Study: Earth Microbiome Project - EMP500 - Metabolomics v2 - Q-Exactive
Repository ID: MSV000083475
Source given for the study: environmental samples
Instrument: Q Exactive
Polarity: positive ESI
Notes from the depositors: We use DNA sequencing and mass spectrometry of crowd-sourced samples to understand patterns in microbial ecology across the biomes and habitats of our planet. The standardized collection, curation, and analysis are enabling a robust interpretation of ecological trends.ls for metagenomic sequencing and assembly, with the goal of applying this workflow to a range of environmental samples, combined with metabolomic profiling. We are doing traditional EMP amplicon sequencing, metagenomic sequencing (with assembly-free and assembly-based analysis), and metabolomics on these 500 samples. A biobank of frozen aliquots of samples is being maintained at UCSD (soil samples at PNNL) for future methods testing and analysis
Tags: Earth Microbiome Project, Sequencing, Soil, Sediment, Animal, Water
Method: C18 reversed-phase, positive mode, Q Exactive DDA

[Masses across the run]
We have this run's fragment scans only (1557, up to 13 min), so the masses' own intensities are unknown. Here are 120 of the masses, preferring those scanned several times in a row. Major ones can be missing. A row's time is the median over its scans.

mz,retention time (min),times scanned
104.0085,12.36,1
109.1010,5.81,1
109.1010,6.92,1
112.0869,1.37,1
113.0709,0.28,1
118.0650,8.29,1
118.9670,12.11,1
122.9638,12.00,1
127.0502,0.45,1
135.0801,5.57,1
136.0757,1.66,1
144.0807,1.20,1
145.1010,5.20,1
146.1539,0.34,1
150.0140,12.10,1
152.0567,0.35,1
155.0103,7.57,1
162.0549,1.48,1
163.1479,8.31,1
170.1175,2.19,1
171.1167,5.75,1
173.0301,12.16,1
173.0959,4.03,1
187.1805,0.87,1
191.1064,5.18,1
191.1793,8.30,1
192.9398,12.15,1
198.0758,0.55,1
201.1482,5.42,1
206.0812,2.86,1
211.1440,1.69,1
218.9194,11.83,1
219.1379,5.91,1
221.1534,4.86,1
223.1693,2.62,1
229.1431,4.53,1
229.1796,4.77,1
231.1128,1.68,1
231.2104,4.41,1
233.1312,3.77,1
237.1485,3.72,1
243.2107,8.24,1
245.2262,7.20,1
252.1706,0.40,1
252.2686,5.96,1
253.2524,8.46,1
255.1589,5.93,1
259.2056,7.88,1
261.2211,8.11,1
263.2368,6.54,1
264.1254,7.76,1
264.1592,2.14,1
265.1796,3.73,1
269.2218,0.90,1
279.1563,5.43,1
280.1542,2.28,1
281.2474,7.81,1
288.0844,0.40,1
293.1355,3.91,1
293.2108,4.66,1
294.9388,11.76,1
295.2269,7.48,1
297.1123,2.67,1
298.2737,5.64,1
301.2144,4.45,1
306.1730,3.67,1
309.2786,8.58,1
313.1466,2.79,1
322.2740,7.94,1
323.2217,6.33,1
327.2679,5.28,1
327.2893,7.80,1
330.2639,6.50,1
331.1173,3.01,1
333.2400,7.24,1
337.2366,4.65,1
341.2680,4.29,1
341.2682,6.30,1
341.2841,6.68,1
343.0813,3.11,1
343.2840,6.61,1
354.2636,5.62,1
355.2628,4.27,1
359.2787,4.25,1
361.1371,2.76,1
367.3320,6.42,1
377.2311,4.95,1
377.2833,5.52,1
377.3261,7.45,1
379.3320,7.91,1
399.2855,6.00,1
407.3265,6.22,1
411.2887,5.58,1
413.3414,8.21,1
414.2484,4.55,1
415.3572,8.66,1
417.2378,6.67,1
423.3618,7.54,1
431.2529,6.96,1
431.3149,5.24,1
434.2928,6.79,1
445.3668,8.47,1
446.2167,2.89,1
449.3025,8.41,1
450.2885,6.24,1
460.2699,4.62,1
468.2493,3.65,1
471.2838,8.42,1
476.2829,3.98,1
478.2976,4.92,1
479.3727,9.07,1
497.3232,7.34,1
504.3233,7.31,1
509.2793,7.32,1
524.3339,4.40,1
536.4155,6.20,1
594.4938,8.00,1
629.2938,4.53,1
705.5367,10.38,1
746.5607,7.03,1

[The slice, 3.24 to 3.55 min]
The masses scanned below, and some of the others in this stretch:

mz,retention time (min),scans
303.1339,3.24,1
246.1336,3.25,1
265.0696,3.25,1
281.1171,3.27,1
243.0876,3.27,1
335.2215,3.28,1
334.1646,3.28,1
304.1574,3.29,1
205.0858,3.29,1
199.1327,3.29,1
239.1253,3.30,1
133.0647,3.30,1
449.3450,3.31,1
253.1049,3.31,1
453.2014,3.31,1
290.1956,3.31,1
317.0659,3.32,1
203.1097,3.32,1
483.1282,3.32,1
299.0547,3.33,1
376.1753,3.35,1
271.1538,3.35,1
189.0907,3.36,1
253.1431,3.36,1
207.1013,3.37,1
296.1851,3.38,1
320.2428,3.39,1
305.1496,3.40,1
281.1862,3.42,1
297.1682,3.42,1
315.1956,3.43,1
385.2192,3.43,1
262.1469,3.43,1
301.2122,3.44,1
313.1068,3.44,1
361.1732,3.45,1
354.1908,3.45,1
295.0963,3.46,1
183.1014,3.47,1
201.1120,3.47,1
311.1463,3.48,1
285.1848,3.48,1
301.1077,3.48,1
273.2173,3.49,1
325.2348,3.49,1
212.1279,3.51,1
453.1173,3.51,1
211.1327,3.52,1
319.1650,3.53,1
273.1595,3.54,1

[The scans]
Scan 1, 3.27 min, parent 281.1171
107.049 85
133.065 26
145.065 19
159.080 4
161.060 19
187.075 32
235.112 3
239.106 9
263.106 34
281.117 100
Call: Ion formula C18H17O3+; adduct and structure open.
Peak assignments: 281.117 C18H17O3+ (precursor) | 263.106 C18H15O2+ loss of H2O | 239.106 C16H15O2+ loss of C2H2O | 235.112 C17H15O+ loss of CH2O2 | 187.075 C12H11O2+ loss of C6H6O | 161.060 C10H9O2+ | 159.080 C11H11O+ | 145.065 C10H9O+ | 133.065 C9H9O+ | 107.049 C7H7O+

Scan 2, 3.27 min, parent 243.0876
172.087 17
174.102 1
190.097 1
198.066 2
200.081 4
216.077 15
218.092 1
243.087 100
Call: Level 2: lumichrome | C12H10N4O2 | [M+H]+ | Cc1cc2nc3nc(O)nc(O)c3nc2cc1C. Class: Organoheterocyclic compounds / Pteridines and derivatives.
Peak assignments: 243.087 C12H11N4O2+ (precursor) | 216.077 C11H10N3O2+ loss of HCN | 200.081 C11H10N3O+ loss of HNCO | 198.066 C11H8N3O+ loss of CH3NO | 172.087 C10H10N3+ loss of C2HNO2

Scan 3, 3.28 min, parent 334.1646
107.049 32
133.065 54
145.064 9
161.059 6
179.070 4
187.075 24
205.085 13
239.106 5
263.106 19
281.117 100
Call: Ion formula C18H24NO5+; adduct and structure open.
Peak assignments: 281.117 C18H17O3+ loss of 2 H2O + NH3 | 263.106 C18H15O2+ | 239.106 C16H15O2+ | 205.085 C12H13O3+ | 187.075 C12H11O2+ | 179.070 C10H11O3+ | 161.059 C10H9O2+ | 145.064 C10H9O+ | 133.065 C9H9O+ | 107.049 C7H7O+

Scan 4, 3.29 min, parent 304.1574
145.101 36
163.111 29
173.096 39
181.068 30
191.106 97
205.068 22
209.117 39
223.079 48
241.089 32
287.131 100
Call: Ion formula C14H26NO4S+; adduct and structure open. This scan alone may not settle the call.
Peak assignments: 287.131 C14H23O4S+ loss of NH3 | 241.089 C12H17O3S+ | 223.079 C12H15O2S+ | 209.117 C12H17O3+ | 205.068 C12H13OS+ | 191.106 C12H15O2+ | 173.096 C12H13O+ | 163.111 C11H15O+ | 145.101 C11H13+

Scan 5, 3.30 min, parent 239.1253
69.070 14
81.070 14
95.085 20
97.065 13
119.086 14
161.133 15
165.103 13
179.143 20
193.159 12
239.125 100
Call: Ion formula C11H20NaO4+; adduct and structure open. Another ion of the same compound would help confirm this.
Peak assignments: 239.125 C11H20NaO4+ (precursor) | 119.086 C9H11+ | 97.065 C6H9O+ | 95.085 C7H11+ | 81.070 C6H9+ | 69.070 C5H9+

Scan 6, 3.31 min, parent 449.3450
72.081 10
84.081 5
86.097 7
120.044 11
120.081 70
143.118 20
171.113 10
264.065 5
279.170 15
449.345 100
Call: By mass alone: 171.113 C8H15N2O2+, 143.118 C7H15N2O+, 120.081 C8H10N+, 86.097 C5H12N+, 84.081 C5H10N+, 72.081 C4H10N+.

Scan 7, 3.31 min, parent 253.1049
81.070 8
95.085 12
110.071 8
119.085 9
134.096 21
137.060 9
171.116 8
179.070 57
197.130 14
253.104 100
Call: By mass alone: 134.096 C9H12N+, 119.085 C9H11+, 110.071 C5H8N3+, 95.085 C7H11+, 81.070 C6H9+.

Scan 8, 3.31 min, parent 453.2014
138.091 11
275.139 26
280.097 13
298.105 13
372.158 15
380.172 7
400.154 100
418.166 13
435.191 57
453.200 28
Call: Best ion formula, uncertain: C25H29N2O6+.
Peak assignments: 453.200 C25H29N2O6+ (precursor) | 435.191 C25H27N2O5+ loss of H2O | 400.154 C25H22NO4+ loss of 2 H2O + NH3 | 280.097 C17H14NO3+ | 275.139 C15H19N2O3+ | 138.091 C8H12NO+

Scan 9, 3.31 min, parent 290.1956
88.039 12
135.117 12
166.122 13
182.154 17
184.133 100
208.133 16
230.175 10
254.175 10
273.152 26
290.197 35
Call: Ion C14H28NO5+, likely [M+H]+ of C14H27NO5; structure open.
Peak assignments: 290.197 C14H28NO5+ (precursor) | 254.175 C14H24NO3+ loss of 2 H2O | 230.175 C12H24NO3+ loss of C2H4O2 | 208.133 C12H18NO2+ | 184.133 C10H18NO2+ | 182.154 C11H20NO+ | 135.117 C10H15+ | 88.039 C3H6NO2+

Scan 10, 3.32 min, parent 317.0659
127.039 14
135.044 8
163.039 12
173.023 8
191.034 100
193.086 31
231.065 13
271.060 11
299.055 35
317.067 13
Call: Ion formula C16H13O7+; adduct and structure open.
Peak assignments: 317.067 C16H13O7+ (precursor) | 299.055 C16H11O6+ loss of H2O | 271.060 C15H11O5+ loss of CH2O2 | 231.065 C13H11O4+ loss of C3H2O3 | 191.034 C10H7O4+ | 163.039 C9H7O3+ | 135.044 C8H7O2+ | 127.039 C6H7O3+

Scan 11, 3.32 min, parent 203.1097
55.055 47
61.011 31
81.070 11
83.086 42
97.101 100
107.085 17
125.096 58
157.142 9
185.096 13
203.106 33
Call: Ion formula C10H19O2S+; adduct and structure open.
Peak assignments: 125.096 C8H13O+ loss of C2H6OS | 107.085 C8H11+ | 97.101 C7H13+ | 83.086 C6H11+ | 81.070 C6H9+ | 61.011 C2H5S+ | 55.055 C4H7+

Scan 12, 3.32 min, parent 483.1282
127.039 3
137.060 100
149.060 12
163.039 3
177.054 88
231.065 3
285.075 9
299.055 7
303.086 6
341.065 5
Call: Ion C25H23O10+, likely [M+H]+ of C25H22O10; structure open.
Peak assignments: 341.065 C18H13O7+ | 303.086 C16H15O6+ | 299.055 C16H11O6+ | 285.075 C16H13O5+ | 177.054 C10H9O3+ | 149.060 C9H9O2+ | 137.060 C8H9O2+

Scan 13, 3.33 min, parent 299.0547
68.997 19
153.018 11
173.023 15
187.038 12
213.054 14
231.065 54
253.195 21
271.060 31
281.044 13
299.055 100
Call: Losses from the precursor: H2O to 281.044, CO to 271.060, C3H2O3 to 213.054.

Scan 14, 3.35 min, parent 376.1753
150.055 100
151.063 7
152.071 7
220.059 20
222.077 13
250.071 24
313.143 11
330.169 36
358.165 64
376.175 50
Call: Ion formula C20H26NO6+; adduct and structure open.
Peak assignments: 376.175 C20H26NO6+ (precursor) | 358.165 C20H24NO5+ loss of H2O | 330.169 C19H24NO4+ loss of CH2O2 | 313.143 C19H21O4+ loss of CH5NO2 | 250.071 C12H12NO5+ | 222.077 C11H12NO4+ | 152.071 C8H10NO2+ | 150.055 C8H8NO2+

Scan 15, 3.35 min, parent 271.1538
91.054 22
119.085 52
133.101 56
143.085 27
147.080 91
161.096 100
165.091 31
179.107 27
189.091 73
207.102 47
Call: Ion C14H23O5+, likely [M+H]+ of C14H22O5; structure open.
Peak assignments: 207.102 C12H15O3+ | 189.091 C12H13O2+ | 179.107 C11H15O2+ loss of C3H8O3 | 165.091 C10H13O2+ | 161.096 C11H13O+ | 147.080 C10H11O+ | 143.085 C11H11+ | 133.101 C10H13+ | 119.085 C9H11+ | 91.054 C7H7+

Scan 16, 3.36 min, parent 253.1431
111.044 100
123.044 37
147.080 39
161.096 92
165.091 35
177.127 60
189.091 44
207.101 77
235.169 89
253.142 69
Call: Elutes with scan 15, and together they fit one molecule, C14H22O5, as [M+H]+ there and [M+H-H2O]+ here. So this ion is probably C14H21O4+.
Peak assignments: 253.142 C14H21O4+ (precursor) | 207.101 C12H15O3+ loss of C2H6O | 189.091 C12H13O2+ | 177.127 C12H17O+ loss of C2H4O3 | 165.091 C10H13O2+ loss of C4H8O2 | 161.096 C11H13O+ loss of C3H8O3 | 147.080 C10H11O+ | 123.044 C7H7O2+ | 111.044 C6H7O2+

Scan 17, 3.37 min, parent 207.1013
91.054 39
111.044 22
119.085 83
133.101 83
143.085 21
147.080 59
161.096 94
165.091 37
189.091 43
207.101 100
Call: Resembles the [M+H]+ spectrum of Terrecyclic Acid (C=C1C(=O)CC2C3CCC(C(=O)O)C12CC3(C)C, m/z 249.1485); the precursor differs by -C3H6. Ion C12H15O3+, neutral C12H14O3. The scaffold is a hypothesis.
Peak assignments: 207.101 C12H15O3+ (precursor) | 189.091 C12H13O2+ loss of H2O | 165.091 C10H13O2+ loss of C2H2O | 161.096 C11H13O+ loss of CH2O2 | 147.080 C10H11O+ loss of C2H4O2 | 143.085 C11H11+ loss of CH2O2 + H2O | 133.101 C10H13+ loss of C2H2O3 | 119.085 C9H11+ loss of C3H4O3 | 111.044 C6H7O2+ loss of C6H8O | 91.054 C7H7+

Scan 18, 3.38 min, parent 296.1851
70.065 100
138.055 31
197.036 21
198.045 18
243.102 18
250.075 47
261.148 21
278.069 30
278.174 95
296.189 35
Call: Ion formula C16H26NO4+; adduct and structure open.
Peak assignments: 296.189 C16H26NO4+ (precursor) | 278.174 C16H24NO3+ loss of H2O | 261.148 C16H21O3+ loss of H2O + NH3 | 138.055 C7H8NO2+ | 70.065 C4H8N+

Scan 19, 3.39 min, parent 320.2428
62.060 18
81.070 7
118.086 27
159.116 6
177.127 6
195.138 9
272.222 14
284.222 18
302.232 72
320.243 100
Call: Ion C16H34NO5+, likely [M+H]+ of C16H33NO5; structure open.
Peak assignments: 320.243 C16H34NO5+ (precursor) | 302.232 C16H32NO4+ loss of H2O | 284.222 C16H30NO3+ loss of 2 H2O | 272.222 C15H30NO3+ loss of CH4O2 | 159.116 C12H15+ | 118.086 C5H12NO2+ | 81.070 C6H9+ | 62.060 C2H8NO+

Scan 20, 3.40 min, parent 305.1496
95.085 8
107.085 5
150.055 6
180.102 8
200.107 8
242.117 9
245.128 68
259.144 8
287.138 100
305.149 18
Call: Ion C16H21N2O4+, likely [M+H]+ of C16H20N2O4; structure open. Likely class: Pyrrolines.
Peak assignments: 305.149 C16H21N2O4+ (precursor) | 287.138 C16H19N2O3+ loss of H2O | 259.144 C15H19N2O2+ loss of CH2O2 | 245.128 C14H17N2O2+ loss of C2H4O2 | 242.117 C15H16NO2+ loss of CH5NO2 | 200.107 C13H14NO+ | 180.102 C10H14NO2+ | 150.055 C8H8NO2+ | 107.085 C8H11+ | 95.085 C7H11+
Candidates for C16H20N2O4 [M+H]+, with the chance of each: CCC1=C(C=C2NC(=O)C(CCC(=O)O)=C2C)NC(=O)C1C: 0.15 | CCC1C(=O)NC(C=C2NC(=O)C(CCC(=O)O)=C2C)=C1C: 0.14 | other: 0.71

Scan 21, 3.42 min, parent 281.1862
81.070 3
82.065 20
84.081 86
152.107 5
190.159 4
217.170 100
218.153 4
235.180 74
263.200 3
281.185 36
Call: Best ion formula, uncertain: C15H25N2O3+.
Peak assignments: 281.185 C15H25N2O3+ (precursor) | 235.180 C14H23N2O+ loss of CH2O2 | 217.170 C14H21N2+ loss of CH2O2 + H2O | 190.159 C13H20N+ loss of C2H5NO3 | 152.107 C9H14NO+ | 84.081 C5H10N+ | 82.065 C5H8N+

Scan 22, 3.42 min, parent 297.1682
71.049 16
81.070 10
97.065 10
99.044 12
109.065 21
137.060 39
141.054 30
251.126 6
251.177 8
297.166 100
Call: Losses from the precursor: C2H6O to 251.126. By mass alone: 141.054 C7H9O3+, 109.065 C7H9O+, 99.044 C5H7O2+, 97.065 C6H9O+, 81.070 C6H9+, 71.049 C4H7O+.

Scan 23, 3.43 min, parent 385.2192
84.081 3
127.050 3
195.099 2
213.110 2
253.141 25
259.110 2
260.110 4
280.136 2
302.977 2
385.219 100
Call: By mass alone: 127.050 C5H7N2O2+, 84.081 C5H10N+. Ranked ion formulas (unconfirmed): C16H29N6O5+, score 0.28.

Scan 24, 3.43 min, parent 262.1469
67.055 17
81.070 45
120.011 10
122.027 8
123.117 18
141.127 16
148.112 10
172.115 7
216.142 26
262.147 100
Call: Ion C12H24NO3S+, likely [M+H]+ of C12H23NO3S; structure open.
Peak assignments: 262.147 C12H24NO3S+ (precursor) | 216.142 C11H22NOS+ loss of CH2O2 | 172.115 C9H18NS+ loss of C3H6O3 | 148.112 C10H14N+ | 141.127 C9H17O+ | 123.117 C9H15+ | 122.027 C3H8NO2S+ | 120.011 C3H6NO2S+ | 81.070 C6H9+ | 67.055 C5H7+

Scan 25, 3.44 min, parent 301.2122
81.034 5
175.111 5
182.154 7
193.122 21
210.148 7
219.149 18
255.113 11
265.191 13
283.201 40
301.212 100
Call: Best ion formula, uncertain: C15H29N2O4+. Likely class: Carboxylic acids and derivatives. This scan alone may not settle the call.
Peak assignments: 301.212 C15H29N2O4+ (precursor) | 283.201 C15H27N2O3+ loss of H2O | 265.191 C15H25N2O2+ loss of 2 H2O | 219.149 C13H19N2O+ | 210.148 C12H20NO2+ loss of C3H9NO2 | 193.122 C12H17O2+ | 182.154 C11H20NO+ | 175.111 C12H15O+ | 81.034 C5H5O+
Candidates for C15H28N2O4 [M+H]+, with the chance of each: 6-amino-2-(9-oxononanoylamino)hexanoic acid, NCCCCC(NC(=O)CCCCCCCC=O)C(=O)O: 0.12 | 6-amino-2-(8-oxononanoylamino)hexanoic acid, CC(=O)CCCCCCC(=O)NC(CCCCN)C(=O)O: 0.07 | other: 0.81

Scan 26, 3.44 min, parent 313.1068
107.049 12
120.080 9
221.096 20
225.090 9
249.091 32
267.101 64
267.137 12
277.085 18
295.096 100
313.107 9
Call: Ion C18H17O5+, likely [M+H]+ of C18H16O5; structure open.
Peak assignments: 313.107 C18H17O5+ (precursor) | 295.096 C18H15O4+ loss of H2O | 277.085 C18H13O3+ loss of 2 H2O | 267.101 C17H15O3+ loss of CH2O2 | 249.091 C17H13O2+ loss of CH2O2 + H2O | 225.090 C15H13O2+ loss of C3H4O3 | 221.096 C16H13O+ loss of C2H4O4 | 107.049 C7H7O+

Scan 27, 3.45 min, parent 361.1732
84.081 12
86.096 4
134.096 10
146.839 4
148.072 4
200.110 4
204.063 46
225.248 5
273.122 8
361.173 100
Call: Best ion formula, uncertain: C17H26N2NaO5+. Another ion of the same compound would help confirm this.
Peak assignments: 361.173 C17H26N2NaO5+ (precursor) | 204.063 C9H11NNaO3+ | 148.072 C7H11NNaO+ | 134.096 C9H12N+ | 86.096 C5H12N+ | 84.081 C5H10N+

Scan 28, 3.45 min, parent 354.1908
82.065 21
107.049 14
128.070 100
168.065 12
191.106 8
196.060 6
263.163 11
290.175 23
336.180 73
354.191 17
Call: Ion C18H28NO6+, likely [M+H]+ of C18H27NO6; structure open.
Peak assignments: 354.191 C18H28NO6+ (precursor) | 336.180 C18H26NO5+ loss of H2O | 290.175 C17H24NO3+ loss of CH2O2 + H2O | 263.163 C16H23O3+ loss of C2H5NO3 | 196.060 C9H10NO4+ | 191.106 C12H15O2+ | 168.065 C8H10NO3+ | 128.070 C6H10NO2+ | 107.049 C7H7O+ | 82.065 C5H8N+

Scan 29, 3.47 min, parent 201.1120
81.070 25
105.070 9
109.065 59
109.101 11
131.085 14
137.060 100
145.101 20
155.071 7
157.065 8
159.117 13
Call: Ion C10H17O4+, likely [M+H]+ of C10H16O4; structure open.
Peak assignments: 155.071 C8H11O3+ loss of C2H6O | 137.060 C8H9O2+ | 109.101 C8H13+ loss of C2H4O4 | 109.065 C7H9O+ loss of C3H8O3 | 105.070 C8H9+ | 81.070 C6H9+

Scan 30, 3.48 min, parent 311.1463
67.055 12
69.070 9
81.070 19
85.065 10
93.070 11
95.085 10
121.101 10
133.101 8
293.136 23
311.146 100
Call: Losses from the precursor: H2O to 293.136. By mass alone: 133.101 C10H13+, 95.085 C7H11+, 93.070 C7H9+, 85.065 C5H9O+, 81.070 C6H9+, 69.070 C5H9+, 67.055 C5H7+.

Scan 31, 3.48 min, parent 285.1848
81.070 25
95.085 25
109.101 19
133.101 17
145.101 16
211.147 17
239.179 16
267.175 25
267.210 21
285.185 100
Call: Losses from the precursor: H2O to 267.175, CH2O2 to 239.179. By mass alone: 145.101 C11H13+, 133.101 C10H13+, 109.101 C8H13+, 95.085 C7H11+, 81.070 C6H9+.

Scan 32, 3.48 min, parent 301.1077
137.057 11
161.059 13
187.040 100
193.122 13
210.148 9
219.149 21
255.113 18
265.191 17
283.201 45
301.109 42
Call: Best ion formula, uncertain: C17H17O5+. This scan alone may not settle the call.

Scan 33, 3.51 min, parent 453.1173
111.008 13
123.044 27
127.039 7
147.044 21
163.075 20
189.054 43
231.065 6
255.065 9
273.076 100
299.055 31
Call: Best ion formula, uncertain: C24H21O9+.
Peak assignments: 299.055 C16H11O6+ | 273.076 C15H13O5+ | 255.065 C15H11O4+ | 231.065 C13H11O4+ | 189.054 C11H9O3+ | 163.075 C10H11O2+ | 147.044 C9H7O2+ | 127.039 C6H7O3+ | 123.044 C7H7O2+ | 111.008 C5H3O3+

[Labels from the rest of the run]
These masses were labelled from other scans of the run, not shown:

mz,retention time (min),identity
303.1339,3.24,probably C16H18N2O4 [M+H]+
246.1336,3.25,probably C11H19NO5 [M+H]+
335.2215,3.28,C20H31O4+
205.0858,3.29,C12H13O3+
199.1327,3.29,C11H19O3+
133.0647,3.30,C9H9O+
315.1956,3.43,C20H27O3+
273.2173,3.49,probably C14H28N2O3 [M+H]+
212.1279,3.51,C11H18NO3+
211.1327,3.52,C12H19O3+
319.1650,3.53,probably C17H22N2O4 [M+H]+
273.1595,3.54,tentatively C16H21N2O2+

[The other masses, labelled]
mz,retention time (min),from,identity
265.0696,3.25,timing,probably [M+Na]+ of the molecule that gives 243.0876 (putatively lumichrome)
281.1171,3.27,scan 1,C18H17O3+
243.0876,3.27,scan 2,"putatively lumichrome, C12H10N4O2 [M+H]+"
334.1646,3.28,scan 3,C18H24NO5+
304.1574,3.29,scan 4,probably C14H26NO4S+
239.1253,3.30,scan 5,probably C11H20NaO4+
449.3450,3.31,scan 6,unlabelled
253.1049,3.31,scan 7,unlabelled
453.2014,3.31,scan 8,tentatively C25H29N2O6+
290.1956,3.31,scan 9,probably C14H27NO5 [M+H]+
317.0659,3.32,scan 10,C16H13O7+
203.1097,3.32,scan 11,C10H19O2S+
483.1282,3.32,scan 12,probably C25H22O10 [M+H]+
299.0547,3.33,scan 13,unlabelled
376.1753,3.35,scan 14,C20H26NO6+
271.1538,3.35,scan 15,probably C14H22O5 [M+H]+
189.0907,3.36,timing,probably [M+H-H2O]+ of the molecule that gives 207.1013 (C12H14O3)
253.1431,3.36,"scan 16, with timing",probably [M+H-H2O]+ of the molecule that gives 271.1538 (C14H22O5)
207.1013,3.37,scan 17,probably C12H14O3 [M+H]+
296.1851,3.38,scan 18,C16H26NO4+
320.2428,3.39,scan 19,probably C16H33NO5 [M+H]+
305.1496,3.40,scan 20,probably C16H20N2O4 [M+H]+
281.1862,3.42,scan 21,tentatively C15H25N2O3+
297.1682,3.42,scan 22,unlabelled
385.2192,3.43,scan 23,unlabelled
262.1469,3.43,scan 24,probably C12H23NO3S [M+H]+
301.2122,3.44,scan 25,tentatively C15H29N2O4+
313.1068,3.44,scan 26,probably C18H16O5 [M+H]+
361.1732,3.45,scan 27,tentatively C17H26N2NaO5+
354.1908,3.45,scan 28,probably C18H27NO6 [M+H]+
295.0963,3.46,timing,probably [M+H-H2O]+ of the molecule that gives 313.1068 (C18H16O5)
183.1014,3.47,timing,probably [M+H-H2O]+ of the molecule that gives 201.1120 (C10H16O4)
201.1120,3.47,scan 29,probably C10H16O4 [M+H]+
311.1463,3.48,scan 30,unlabelled
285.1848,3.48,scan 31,unlabelled
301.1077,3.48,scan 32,tentatively C17H17O5+
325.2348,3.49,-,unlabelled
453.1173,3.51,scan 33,tentatively C24H21O9+

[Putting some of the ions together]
- At 3.27 min, 2 masses probably come from one molecule, putatively lumichrome (C12H10N4O2): 243.0876 [M+H]+ and 265.0696 [M+Na]+.
- At 3.35 min, 2 masses probably come from one molecule, C14H22O5: 271.1538 [M+H]+ and 253.1431 [M+H-H2O]+.
- At 3.37 min, 2 masses probably come from one molecule, C12H14O3: 207.1013 [M+H]+ and 189.0907 [M+H-H2O]+.
- At 3.44 min, 2 masses probably come from one molecule, C18H16O5: 313.1068 [M+H]+ and 295.0963 [M+H-H2O]+.
- At 3.47 min, 2 masses probably come from one molecule, C10H16O4: 201.1120 [M+H]+ and 183.1014 [M+H-H2O]+.